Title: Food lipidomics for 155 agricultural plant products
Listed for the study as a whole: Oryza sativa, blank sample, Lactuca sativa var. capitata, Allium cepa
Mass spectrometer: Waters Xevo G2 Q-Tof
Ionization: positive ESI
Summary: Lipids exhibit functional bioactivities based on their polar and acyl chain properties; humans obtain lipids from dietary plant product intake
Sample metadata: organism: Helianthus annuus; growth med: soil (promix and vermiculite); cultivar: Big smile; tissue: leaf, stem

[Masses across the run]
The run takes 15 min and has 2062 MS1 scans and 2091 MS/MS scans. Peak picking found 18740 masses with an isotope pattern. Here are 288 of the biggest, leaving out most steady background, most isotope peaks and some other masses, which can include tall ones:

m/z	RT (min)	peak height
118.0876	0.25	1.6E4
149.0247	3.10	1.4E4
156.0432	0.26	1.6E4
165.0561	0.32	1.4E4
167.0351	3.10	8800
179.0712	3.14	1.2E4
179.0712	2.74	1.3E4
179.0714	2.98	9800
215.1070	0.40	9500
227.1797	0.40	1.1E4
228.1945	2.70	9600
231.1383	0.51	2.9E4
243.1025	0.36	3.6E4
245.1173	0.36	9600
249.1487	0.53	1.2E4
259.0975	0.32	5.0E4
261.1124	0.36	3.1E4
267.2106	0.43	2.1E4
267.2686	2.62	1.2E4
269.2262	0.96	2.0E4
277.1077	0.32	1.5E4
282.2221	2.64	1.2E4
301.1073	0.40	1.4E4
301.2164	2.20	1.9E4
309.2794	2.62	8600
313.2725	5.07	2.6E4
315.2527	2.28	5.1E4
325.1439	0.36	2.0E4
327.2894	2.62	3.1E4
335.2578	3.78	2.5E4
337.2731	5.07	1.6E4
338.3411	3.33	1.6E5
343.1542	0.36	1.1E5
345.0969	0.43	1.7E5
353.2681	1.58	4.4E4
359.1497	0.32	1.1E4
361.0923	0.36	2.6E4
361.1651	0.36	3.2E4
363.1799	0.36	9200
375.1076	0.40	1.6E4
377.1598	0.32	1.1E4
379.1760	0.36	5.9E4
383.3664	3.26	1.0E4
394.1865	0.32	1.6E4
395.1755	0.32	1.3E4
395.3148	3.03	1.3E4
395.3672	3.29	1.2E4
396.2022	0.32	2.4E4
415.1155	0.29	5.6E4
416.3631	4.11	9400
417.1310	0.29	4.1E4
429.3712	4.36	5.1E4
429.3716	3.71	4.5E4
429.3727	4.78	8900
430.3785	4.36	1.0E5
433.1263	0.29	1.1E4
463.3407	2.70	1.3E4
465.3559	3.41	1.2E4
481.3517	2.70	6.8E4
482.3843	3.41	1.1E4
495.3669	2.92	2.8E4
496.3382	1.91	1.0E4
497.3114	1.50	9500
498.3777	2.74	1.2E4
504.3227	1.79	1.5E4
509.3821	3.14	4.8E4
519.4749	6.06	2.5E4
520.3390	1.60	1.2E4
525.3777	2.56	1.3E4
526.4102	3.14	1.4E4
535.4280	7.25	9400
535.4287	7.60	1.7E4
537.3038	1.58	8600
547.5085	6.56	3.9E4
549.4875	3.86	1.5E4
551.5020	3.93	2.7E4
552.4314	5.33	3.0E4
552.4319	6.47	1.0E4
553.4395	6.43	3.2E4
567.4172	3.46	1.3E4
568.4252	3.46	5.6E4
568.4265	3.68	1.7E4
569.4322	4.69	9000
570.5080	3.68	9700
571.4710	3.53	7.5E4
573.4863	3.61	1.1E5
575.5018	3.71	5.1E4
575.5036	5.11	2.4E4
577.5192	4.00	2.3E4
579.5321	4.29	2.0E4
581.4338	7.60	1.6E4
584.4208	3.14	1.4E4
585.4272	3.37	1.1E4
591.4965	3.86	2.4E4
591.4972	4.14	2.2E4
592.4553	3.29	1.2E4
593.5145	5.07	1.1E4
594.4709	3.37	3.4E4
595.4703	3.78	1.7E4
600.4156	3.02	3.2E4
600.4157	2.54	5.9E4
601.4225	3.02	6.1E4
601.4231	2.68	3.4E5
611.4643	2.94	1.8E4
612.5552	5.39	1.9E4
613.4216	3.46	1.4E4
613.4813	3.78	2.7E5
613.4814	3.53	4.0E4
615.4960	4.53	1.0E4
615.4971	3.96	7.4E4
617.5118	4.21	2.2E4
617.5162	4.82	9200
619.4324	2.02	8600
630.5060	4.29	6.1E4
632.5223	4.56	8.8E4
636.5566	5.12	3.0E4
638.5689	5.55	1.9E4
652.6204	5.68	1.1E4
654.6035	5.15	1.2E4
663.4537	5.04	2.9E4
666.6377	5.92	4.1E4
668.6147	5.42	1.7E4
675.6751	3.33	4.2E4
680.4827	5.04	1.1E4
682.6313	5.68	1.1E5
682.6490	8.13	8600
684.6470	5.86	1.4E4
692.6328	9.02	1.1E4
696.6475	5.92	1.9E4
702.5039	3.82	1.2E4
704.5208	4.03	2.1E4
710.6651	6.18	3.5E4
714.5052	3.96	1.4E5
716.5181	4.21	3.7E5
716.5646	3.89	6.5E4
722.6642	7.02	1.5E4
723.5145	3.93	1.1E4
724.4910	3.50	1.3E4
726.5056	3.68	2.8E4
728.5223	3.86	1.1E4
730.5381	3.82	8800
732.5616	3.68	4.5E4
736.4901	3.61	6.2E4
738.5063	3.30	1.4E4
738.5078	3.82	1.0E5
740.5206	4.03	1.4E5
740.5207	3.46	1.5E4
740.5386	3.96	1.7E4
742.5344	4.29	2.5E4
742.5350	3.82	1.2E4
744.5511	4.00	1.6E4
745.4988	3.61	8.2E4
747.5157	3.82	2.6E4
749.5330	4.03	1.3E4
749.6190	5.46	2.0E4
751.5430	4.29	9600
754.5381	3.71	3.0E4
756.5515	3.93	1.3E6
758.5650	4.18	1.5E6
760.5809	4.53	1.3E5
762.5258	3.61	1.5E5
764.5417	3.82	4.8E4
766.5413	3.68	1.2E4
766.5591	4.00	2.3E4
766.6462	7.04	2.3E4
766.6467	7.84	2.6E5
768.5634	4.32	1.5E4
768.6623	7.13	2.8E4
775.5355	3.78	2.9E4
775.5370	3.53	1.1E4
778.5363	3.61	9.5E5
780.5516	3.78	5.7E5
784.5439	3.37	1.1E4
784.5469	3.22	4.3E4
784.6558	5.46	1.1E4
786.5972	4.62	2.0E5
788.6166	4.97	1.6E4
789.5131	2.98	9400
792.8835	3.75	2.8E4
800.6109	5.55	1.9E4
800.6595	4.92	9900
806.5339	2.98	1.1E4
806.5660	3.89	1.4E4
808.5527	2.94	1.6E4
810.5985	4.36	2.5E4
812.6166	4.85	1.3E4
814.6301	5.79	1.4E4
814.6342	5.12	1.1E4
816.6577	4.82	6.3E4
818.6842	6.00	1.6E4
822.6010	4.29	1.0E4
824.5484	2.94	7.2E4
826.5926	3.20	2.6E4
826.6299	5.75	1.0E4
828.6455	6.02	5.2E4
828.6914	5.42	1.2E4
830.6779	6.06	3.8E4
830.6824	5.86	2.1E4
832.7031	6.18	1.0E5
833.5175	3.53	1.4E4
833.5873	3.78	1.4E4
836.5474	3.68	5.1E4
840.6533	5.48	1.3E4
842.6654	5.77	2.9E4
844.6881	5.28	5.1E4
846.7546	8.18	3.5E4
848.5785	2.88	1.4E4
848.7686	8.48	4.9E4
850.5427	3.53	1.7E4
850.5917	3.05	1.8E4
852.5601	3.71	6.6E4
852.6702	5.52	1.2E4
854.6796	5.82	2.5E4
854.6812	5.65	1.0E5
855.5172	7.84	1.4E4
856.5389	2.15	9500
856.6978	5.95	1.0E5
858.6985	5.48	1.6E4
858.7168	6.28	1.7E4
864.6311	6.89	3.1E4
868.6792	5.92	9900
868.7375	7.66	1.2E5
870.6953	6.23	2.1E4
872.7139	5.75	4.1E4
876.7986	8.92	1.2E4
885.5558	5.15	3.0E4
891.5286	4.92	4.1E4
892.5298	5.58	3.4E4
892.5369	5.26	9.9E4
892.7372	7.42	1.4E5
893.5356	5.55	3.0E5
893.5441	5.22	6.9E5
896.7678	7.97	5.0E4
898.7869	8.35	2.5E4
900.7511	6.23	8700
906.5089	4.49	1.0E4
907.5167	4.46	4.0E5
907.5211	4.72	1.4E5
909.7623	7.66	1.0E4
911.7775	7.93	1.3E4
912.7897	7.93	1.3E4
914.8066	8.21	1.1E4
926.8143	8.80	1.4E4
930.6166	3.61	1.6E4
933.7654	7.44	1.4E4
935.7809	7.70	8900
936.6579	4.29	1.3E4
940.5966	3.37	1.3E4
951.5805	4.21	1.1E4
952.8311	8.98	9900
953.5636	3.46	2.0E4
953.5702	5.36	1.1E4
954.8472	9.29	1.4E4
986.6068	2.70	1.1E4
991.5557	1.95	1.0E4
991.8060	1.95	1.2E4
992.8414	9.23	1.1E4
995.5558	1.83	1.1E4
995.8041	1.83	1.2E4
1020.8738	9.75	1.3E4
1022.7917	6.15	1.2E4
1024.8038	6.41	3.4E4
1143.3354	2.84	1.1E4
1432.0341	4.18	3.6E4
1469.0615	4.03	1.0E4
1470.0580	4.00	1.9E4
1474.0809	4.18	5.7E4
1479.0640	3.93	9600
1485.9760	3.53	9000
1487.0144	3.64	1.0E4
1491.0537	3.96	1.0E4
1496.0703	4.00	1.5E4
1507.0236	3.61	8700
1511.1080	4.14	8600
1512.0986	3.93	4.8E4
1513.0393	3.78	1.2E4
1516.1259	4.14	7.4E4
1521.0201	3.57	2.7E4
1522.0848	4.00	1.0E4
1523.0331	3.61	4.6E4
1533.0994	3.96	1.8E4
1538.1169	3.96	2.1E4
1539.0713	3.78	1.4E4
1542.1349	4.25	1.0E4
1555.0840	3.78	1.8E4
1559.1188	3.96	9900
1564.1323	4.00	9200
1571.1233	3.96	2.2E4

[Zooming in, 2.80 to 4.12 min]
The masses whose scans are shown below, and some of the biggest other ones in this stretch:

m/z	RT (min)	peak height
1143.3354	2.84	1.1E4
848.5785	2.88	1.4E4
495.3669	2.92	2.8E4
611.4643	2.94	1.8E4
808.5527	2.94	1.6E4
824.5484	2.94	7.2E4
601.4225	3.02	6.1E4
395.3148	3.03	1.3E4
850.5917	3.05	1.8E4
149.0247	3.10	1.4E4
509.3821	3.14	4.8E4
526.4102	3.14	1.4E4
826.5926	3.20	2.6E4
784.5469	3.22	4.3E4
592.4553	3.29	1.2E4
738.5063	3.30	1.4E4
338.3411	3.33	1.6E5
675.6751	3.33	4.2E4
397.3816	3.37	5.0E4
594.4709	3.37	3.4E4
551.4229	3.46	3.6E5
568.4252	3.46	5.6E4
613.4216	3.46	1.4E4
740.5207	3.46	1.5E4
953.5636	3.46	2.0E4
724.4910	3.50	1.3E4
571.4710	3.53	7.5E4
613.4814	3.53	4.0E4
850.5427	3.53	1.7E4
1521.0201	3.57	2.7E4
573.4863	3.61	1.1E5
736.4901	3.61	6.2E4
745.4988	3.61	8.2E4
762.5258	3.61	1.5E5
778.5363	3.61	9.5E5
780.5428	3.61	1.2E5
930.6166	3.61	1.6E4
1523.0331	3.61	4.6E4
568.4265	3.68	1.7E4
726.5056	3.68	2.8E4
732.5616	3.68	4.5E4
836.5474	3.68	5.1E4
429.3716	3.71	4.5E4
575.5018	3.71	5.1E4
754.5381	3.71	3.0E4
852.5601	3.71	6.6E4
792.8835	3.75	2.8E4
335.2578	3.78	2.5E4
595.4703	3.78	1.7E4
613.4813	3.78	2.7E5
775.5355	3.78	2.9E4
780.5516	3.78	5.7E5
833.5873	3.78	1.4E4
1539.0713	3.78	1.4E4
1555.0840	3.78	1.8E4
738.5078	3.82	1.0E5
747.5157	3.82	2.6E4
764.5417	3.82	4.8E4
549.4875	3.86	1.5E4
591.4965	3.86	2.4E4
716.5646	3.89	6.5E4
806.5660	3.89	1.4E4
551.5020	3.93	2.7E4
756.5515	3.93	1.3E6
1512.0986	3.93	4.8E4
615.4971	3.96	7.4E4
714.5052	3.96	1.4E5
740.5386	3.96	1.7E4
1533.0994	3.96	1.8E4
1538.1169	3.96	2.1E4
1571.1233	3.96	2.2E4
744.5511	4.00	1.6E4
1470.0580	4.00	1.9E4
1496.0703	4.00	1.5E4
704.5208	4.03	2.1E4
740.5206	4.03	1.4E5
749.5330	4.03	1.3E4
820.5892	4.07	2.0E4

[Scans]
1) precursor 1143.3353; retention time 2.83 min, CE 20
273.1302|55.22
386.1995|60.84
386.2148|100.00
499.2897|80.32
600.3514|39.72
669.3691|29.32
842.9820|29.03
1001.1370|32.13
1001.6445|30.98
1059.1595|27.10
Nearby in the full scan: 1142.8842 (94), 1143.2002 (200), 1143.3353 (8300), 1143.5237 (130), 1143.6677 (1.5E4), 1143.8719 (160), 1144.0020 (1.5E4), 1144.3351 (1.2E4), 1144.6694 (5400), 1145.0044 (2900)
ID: Reads as multiply charged ion. This ion alone may not settle the call. The spectrum may be mixed.

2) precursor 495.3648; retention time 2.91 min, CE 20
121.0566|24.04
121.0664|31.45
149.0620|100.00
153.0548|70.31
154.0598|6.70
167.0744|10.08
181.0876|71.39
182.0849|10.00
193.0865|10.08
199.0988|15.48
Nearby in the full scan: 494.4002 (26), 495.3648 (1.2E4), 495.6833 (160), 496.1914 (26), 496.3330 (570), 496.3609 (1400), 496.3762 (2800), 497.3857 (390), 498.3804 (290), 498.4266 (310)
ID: Ion formula probably C29H51O6+. This scan alone may not settle the call. Much of the strong signal is not assigned to this ion.

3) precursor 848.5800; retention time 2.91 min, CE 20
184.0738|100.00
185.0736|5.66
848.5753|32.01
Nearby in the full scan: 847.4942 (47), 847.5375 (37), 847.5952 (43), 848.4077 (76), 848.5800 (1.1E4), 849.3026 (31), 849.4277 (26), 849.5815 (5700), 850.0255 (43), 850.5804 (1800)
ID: Probably PC 40:7;O, C48H82NO9P, as [M+H]+. This scan alone may not settle the call.
Peak formulas, by exact mass: 184.0738 = C5H15NO4P+ | 848.5753 = precursor

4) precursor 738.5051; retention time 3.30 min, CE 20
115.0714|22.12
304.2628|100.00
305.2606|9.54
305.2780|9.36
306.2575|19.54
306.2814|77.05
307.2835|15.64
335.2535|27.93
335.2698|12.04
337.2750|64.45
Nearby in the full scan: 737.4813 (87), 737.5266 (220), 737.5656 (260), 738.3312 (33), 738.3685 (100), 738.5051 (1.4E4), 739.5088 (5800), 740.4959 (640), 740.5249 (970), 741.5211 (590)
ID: The ion is C41H73NO8P+. Class: Glycerophospholipids.
Peak formulas, by exact mass: 304.2628 = C20H34NO+ | 306.2814 = C20H36NO+ | 335.2698 = C18H40O3P+ | 337.2750 = C21H37O3+

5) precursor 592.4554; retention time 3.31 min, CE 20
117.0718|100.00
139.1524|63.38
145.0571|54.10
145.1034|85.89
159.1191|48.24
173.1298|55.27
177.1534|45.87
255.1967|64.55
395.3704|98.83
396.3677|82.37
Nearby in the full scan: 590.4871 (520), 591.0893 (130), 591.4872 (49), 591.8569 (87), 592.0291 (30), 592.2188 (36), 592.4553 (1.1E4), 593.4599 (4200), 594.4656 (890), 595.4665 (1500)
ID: Ion formula probably C35H62NO6+. Much of the strong signal is not assigned to this ion.

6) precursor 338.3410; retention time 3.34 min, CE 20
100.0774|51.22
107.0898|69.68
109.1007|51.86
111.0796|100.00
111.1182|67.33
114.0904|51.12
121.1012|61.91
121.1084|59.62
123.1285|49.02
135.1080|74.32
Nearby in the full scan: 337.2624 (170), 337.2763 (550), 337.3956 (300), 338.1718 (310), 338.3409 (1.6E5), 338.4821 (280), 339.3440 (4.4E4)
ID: Fragments with one fitting formula: 121.1012 C9H13+, 111.1182 C8H15+. No formula scored well. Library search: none.

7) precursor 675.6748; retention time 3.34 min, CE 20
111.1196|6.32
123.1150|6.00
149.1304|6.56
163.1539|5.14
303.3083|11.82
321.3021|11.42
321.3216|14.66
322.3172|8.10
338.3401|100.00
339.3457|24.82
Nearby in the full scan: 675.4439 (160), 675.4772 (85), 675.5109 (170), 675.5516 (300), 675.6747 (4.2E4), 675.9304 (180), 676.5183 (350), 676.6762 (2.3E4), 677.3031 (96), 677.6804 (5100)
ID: A weak lead: FA 22:1 amide, C22H43NO, [2M+H]+. This ion alone may not settle the call.
Peak formulas, by exact mass: 338.3401 = C22H44NO+

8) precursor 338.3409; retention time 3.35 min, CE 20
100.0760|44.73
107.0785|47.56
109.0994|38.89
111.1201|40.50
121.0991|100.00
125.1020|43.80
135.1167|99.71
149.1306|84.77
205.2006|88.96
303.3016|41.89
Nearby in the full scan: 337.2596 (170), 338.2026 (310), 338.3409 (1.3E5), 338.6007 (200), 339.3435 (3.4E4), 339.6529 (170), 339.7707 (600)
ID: Appears at about the same time as scan 7, and together they fit one molecule, C22H43NO, as [2M+H]+ there and [M+H]+ here. So this ion is probably C22H44NO+.

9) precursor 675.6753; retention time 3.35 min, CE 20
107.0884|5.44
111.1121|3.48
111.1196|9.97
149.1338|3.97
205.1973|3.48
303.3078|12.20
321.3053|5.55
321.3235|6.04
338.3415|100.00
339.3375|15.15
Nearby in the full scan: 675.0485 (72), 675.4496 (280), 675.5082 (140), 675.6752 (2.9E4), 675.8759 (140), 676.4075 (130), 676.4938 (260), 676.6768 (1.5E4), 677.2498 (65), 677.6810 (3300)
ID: Ion formula probably C44H87N2O2+. This ion alone may not settle the call.
Peak formulas, by exact mass: 338.3415 = C22H44NO+ | 339.3375 = C21H43N2O+

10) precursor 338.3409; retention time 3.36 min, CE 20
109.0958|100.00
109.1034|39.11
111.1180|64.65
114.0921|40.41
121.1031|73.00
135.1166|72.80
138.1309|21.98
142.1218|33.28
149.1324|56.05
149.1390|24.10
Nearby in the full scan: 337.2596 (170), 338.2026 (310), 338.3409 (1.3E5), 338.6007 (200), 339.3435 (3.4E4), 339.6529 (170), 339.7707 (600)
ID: Elutes with scan 7, and together they fit one molecule, C22H43NO, as [2M+H]+ there and [M+H]+ here. So this ion is probably C22H44NO+.

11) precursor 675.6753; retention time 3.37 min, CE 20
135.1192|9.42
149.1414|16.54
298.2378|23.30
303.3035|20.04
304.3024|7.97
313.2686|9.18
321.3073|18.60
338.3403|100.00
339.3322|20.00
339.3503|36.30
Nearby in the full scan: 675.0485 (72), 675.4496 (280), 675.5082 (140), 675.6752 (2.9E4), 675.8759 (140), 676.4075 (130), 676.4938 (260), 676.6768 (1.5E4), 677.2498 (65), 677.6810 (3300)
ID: The ion is C44H87N2O2+. This scan alone may not settle the call.
Peak formulas, by exact mass: 303.3035 = C22H39+ | 304.3024 = C21H38N+ | 338.3403 = C22H44NO+

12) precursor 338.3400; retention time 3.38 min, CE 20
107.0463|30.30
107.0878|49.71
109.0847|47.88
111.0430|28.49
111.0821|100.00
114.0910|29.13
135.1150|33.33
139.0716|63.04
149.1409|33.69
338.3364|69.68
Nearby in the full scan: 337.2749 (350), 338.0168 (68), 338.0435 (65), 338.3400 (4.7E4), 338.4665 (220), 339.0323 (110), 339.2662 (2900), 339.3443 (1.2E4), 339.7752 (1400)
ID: Appears at about the same time as scan 7, and the two masses fit one molecule, C22H43NO, as [2M+H]+ there and [M+H]+ here. From this scan alone: No formula scored well. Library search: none.

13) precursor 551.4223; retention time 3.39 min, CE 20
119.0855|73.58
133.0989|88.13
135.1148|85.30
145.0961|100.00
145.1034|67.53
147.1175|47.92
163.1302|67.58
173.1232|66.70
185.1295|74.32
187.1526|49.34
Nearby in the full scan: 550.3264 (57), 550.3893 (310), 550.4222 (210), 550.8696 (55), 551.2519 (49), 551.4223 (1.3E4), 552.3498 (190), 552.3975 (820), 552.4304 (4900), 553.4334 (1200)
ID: Fragments with one fitting formula: 147.1175 C11H15+, 145.0961 C6H13N2O2+, 119.0855 C9H11+. No formula scored well. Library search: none.

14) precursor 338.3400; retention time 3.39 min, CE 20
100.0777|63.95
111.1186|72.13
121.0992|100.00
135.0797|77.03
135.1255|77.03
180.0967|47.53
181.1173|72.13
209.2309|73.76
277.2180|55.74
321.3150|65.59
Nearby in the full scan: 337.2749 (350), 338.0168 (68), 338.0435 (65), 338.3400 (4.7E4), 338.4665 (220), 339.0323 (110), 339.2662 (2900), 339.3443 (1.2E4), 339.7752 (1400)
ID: Appears at about the same time as scan 7, and together they fit one molecule, C22H43NO, as [2M+H]+ there and [M+H]+ here. So this ion is probably C22H44NO+.

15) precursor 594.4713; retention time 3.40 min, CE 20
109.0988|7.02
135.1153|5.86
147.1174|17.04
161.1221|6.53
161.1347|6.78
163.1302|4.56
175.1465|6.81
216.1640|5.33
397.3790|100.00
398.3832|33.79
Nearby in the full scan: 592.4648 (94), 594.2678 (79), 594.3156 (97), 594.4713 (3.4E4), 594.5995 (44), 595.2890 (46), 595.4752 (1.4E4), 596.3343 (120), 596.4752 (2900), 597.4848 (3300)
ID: The ion is C35H64NO6+. This scan alone may not settle the call.

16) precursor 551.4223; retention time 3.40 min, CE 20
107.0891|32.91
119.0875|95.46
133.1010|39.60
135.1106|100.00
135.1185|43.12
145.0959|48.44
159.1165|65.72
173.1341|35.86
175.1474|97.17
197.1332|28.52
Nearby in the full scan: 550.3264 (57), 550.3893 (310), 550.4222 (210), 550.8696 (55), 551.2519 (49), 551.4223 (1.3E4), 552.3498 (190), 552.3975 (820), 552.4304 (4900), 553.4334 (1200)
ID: Ion formula probably C40H55O+. Much of the strong signal is not assigned to this ion.

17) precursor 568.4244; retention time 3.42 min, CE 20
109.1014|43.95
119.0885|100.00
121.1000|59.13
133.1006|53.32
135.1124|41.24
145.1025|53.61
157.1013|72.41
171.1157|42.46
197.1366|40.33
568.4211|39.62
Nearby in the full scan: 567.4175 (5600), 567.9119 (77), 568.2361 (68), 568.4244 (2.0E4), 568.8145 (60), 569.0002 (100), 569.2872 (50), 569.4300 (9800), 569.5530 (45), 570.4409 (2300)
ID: Ion formula probably C40H55O2+. What was isolated is the M+1 isotope of that ion.

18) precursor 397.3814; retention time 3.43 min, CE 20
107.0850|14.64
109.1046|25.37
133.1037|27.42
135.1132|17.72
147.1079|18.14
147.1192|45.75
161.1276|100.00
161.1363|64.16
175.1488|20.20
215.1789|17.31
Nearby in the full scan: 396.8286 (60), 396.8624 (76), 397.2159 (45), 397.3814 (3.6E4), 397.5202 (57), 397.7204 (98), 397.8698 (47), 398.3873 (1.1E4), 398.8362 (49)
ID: The ion is C29H49+. May be an in-source fragment. Much of the strong signal is not assigned to this ion.

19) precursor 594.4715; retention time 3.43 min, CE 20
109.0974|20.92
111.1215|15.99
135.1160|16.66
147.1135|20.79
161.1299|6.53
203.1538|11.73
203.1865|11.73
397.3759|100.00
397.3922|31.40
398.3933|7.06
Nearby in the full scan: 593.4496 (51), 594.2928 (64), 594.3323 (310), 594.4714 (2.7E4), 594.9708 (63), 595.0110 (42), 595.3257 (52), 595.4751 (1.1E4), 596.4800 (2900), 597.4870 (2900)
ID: Ion formula probably C35H64NO6+.

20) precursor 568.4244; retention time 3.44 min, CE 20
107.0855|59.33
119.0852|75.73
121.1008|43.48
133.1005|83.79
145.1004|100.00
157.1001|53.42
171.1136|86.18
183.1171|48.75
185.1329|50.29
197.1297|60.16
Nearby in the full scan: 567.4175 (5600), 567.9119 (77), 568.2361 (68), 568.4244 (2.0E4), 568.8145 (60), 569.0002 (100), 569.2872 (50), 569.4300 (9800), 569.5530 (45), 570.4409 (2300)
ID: Ion formula probably C40H55O2+. What was isolated is the M+1 isotope of that ion.

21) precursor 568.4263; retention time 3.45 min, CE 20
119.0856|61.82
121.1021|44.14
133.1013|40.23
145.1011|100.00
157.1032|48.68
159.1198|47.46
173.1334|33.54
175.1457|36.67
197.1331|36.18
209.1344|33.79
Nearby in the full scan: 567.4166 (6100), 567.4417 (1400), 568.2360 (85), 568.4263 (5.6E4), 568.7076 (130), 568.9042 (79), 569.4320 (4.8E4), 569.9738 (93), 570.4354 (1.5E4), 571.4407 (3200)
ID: Ion formula probably C40H55O2+. What was isolated is the M+1 isotope of that ion.

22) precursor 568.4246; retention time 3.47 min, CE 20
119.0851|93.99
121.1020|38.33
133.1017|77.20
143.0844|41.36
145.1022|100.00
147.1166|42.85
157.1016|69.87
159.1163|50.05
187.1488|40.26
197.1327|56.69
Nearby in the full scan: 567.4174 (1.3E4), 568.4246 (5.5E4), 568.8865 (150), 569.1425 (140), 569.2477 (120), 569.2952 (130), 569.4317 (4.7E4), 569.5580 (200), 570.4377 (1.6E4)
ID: Ion formula probably C40H55O2+. What was isolated is the M+1 isotope of that ion.

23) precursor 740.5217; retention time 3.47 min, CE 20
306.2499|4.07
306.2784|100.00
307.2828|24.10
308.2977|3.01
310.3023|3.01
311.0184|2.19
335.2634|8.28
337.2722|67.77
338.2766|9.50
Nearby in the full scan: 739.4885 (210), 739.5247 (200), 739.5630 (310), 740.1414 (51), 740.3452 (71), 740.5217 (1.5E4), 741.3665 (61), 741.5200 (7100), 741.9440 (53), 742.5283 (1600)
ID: Likely LNAPE 18:2/N-18:2, CCCCCC=CCC=CCCCCCCCC(=O)NCCOP(=O)(O)OCC(O)COC(=O)CCCCCCCC=CCC=CCCCCC or a close isomer (C41H74NO8P, [M+H]+). Class: Glycerophospholipids.
Peak formulas, by exact mass: 306.2784 = C20H36NO+ | 337.2722 = C21H37O3+

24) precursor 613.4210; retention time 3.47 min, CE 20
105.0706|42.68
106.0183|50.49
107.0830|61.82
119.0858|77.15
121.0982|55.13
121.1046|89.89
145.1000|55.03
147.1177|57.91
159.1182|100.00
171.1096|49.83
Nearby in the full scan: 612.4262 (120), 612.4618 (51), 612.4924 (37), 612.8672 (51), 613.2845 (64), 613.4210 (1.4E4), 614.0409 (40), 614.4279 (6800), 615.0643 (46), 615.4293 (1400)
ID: Ion formula probably C41H57O4+. This scan alone may not settle the call. Much of the strong signal is not assigned to this ion.

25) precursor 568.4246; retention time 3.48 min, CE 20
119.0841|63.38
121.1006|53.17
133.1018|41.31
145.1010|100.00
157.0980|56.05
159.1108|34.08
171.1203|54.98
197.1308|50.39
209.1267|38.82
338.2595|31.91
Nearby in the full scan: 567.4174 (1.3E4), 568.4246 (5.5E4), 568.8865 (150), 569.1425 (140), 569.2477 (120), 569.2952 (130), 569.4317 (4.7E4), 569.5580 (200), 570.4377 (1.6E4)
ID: Ion formula probably C40H55O2+. What was isolated is the M+1 isotope of that ion.

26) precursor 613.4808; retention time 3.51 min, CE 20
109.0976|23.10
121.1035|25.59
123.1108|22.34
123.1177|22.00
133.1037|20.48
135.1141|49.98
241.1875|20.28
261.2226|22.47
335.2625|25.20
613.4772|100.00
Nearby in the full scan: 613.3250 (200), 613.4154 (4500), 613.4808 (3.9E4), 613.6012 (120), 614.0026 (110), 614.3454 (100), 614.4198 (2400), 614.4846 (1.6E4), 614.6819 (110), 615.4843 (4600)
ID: Ion formula probably C39H65O5+. This scan alone may not settle the call. Much of the strong signal is not assigned to this ion.

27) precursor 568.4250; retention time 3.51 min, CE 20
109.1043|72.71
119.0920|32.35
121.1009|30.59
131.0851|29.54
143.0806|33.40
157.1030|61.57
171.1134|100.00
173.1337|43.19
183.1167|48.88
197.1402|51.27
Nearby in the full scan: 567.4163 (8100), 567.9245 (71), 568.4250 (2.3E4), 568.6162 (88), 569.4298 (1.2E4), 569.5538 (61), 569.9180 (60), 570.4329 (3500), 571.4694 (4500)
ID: Ion formula probably C40H55O2+. What was isolated is the M+1 isotope of that ion.

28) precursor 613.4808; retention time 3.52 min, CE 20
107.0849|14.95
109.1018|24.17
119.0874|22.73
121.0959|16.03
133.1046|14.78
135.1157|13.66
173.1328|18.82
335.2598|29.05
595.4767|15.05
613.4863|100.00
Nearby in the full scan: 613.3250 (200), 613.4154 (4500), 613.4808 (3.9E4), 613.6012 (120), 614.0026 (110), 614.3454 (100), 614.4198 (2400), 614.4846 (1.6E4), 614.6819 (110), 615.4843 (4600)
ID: Ion formula probably C39H65O5+.

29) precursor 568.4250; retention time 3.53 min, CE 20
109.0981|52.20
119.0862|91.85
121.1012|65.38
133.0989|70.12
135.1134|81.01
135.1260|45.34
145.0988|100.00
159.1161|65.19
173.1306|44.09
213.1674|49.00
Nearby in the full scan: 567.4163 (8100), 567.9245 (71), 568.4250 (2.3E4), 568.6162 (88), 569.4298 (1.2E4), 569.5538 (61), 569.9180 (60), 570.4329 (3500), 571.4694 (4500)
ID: Ion formula probably C40H55O2+. What was isolated is the M+1 isotope of that ion.

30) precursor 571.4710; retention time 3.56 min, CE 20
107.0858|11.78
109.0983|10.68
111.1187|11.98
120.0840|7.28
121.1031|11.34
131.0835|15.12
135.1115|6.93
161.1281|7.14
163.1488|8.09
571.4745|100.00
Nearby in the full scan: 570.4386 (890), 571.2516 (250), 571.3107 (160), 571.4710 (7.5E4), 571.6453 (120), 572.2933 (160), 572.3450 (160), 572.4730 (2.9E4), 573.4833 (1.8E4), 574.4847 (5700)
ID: Ion formula probably C37H63O4+.

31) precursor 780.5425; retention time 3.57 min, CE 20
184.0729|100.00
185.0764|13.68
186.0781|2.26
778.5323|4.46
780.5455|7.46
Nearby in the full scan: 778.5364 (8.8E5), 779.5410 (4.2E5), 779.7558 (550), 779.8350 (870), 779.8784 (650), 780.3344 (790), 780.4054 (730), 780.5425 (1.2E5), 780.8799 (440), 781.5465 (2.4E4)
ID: Probably PC 36:6, C44H76NO8P, as [M+H]+. What was isolated is the M+2 isotope of that ion.

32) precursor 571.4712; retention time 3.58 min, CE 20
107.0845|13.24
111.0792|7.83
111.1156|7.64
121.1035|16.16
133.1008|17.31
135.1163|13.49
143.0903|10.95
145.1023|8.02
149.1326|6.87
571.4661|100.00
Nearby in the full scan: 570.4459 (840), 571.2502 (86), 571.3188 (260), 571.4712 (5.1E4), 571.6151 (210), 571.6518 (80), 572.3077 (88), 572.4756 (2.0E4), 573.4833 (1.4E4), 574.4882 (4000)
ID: Fragments with one fitting formula: 149.1326 C11H17+, 145.1023 C11H13+, 111.1156 C8H15+. No formula scored well. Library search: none.

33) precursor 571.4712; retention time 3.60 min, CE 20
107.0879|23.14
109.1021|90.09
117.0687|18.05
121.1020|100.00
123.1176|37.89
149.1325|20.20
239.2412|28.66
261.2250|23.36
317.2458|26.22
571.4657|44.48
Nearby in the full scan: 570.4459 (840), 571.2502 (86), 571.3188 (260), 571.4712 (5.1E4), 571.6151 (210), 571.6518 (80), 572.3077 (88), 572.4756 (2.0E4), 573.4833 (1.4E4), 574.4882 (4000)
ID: Ion formula probably C37H63O4+. This scan alone may not settle the call.
Peak formulas, by exact mass: 109.1021 = C8H13+ | 117.0687 = C9H9+ | 121.1020 = C9H13+ | 123.1176 = C9H15+ | 149.1325 = C11H17+ | 317.2458 = C21H33O2+ | 571.4657 = precursor

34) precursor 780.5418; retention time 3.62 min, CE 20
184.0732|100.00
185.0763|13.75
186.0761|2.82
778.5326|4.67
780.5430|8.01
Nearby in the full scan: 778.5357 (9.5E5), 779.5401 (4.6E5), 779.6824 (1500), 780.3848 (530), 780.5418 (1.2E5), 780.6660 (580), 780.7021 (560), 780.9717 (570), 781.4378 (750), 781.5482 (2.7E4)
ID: Probably PC 36:6, C44H76NO8P, as [M+H]+. What was isolated is the M+2 isotope of that ion.

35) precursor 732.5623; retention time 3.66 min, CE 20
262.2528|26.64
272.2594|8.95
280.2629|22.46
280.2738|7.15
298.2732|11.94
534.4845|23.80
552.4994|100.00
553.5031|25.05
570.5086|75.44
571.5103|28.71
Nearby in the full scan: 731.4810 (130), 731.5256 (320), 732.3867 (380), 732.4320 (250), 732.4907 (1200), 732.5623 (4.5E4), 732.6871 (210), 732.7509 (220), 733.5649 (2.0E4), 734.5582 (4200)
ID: A weak lead: HexCer 34:1;O4, C40H77NO10, [M+H]+.
Peak formulas, by exact mass: 262.2528 = C18H32N+ | 272.2594 = C16H34NO2+ | 280.2629 = C18H34NO+ | 298.2732 = C18H36NO2+ | 534.4845 = C34H64NO3+ | 552.4994 = C34H66NO4+ | 570.5086 = C34H68NO5+

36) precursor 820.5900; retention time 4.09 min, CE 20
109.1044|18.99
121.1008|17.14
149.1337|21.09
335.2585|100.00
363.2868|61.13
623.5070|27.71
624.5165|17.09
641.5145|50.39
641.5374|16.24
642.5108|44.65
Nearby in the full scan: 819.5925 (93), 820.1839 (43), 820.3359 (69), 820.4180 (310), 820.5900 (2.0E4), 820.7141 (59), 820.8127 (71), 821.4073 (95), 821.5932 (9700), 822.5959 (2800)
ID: The ion is best explained as C47H82NO10+.
Peak formulas, by exact mass: 121.1008 = C9H13+ | 149.1337 = C11H17+ | 335.2585 = C21H35O3+ | 363.2868 = C23H39O3+ | 641.5145 = C41H69O5+ | 641.5374 = C38H73O7+ | 642.5108 = C40H68NO5+

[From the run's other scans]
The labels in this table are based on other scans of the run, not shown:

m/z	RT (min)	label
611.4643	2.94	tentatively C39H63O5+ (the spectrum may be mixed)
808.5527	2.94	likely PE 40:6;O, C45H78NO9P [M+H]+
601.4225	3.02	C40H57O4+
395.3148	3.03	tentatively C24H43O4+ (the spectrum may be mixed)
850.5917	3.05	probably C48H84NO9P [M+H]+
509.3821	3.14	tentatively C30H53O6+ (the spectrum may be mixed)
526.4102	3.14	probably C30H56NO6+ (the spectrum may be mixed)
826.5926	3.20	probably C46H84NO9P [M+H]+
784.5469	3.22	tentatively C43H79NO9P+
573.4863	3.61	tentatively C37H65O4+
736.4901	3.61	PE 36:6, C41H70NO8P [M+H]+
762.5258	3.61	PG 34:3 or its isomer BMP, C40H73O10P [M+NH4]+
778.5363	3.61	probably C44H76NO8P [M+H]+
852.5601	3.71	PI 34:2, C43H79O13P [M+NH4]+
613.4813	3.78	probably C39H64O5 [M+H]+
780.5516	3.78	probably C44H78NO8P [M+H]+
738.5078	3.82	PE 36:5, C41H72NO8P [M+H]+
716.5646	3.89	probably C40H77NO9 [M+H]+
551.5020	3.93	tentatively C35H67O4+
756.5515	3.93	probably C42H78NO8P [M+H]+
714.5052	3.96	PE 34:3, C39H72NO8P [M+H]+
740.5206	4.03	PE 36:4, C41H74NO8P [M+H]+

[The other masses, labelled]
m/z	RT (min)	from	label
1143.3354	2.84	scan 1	probably a multiply charged ion
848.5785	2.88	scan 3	likely PC 40:7;O, C48H82NO9P [M+H]+
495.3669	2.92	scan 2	tentatively C29H51O6+ (the spectrum may be mixed)
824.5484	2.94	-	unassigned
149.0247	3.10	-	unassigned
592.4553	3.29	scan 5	tentatively C35H62NO6+ (the spectrum may be mixed)
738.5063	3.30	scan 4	C41H73NO8P+
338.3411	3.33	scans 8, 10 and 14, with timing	probably [M+H]+ of the molecule that gives 675.6751 (tentatively FA 22:1 amide), usually a lab contaminant
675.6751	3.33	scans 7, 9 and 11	tentatively FA 22:1 amide, C22H43NO [2M+H]+, usually a lab contaminant
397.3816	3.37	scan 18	probably C29H49+ (the spectrum may be mixed)
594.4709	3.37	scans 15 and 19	probably C35H64NO6+
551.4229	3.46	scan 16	tentatively C40H55O+ (the spectrum may be mixed)
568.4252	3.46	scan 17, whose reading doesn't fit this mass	unassigned
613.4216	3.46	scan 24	tentatively C41H57O4+ (the spectrum may be mixed)
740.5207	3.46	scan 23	likely LNAPE 18:2/N-18:2 or an isomer, C41H74NO8P [M+H]+
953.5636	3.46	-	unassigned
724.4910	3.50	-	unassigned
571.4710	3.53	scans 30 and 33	tentatively C37H63O4+
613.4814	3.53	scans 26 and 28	tentatively C39H65O5+ (the spectrum may be mixed)
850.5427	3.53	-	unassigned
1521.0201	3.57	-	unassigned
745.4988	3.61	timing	probably [M+H]+ of the molecule that gives 762.5258 (PG 34:3 or its isomer BMP)
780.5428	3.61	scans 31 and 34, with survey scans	probably an isotope peak of 778.5363
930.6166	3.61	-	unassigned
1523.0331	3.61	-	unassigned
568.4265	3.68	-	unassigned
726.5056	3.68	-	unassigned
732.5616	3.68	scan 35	tentatively HexCer 34:1;O4, C40H77NO10 [M+H]+
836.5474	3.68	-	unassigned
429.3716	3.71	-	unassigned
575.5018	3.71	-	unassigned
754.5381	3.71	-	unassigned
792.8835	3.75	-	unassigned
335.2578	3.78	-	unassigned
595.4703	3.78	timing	probably [M+H-H2O]+ of the molecule that gives 613.4813 (C39H64O5)
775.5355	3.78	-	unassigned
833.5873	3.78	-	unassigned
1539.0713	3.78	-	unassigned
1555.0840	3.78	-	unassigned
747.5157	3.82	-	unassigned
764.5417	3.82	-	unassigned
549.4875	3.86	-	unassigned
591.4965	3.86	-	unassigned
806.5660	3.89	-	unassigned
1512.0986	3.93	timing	probably [2M+H]+ of the molecule that gives 756.5515 (C42H78NO8P)
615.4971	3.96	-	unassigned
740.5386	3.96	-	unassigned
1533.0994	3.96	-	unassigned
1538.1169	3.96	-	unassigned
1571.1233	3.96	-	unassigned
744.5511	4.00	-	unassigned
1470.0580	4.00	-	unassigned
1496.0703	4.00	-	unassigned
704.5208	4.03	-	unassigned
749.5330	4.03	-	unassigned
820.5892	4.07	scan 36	C47H82NO10+

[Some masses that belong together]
- At 3.33 min, 2 masses probably come from one molecule, tentatively FA 22:1 amide (C22H43NO), usually a lab contaminant: 675.6751 [2M+H]+ and 338.3411 [M+H]+.
- At 3.61 min, 2 masses probably come from one molecule, PG 34:3 or its isomer BMP (C40H73O10P): 762.5258 [M+NH4]+ and 745.4988 [M+H]+.
- At 3.78 min, 2 masses probably come from one molecule, C39H64O5: 613.4813 [M+H]+ and 595.4703 [M+H-H2O]+.
- At 3.93 min, 2 masses probably come from one molecule, C42H78NO8P: 756.5515 [M+H]+ and 1512.0986 [2M+H]+.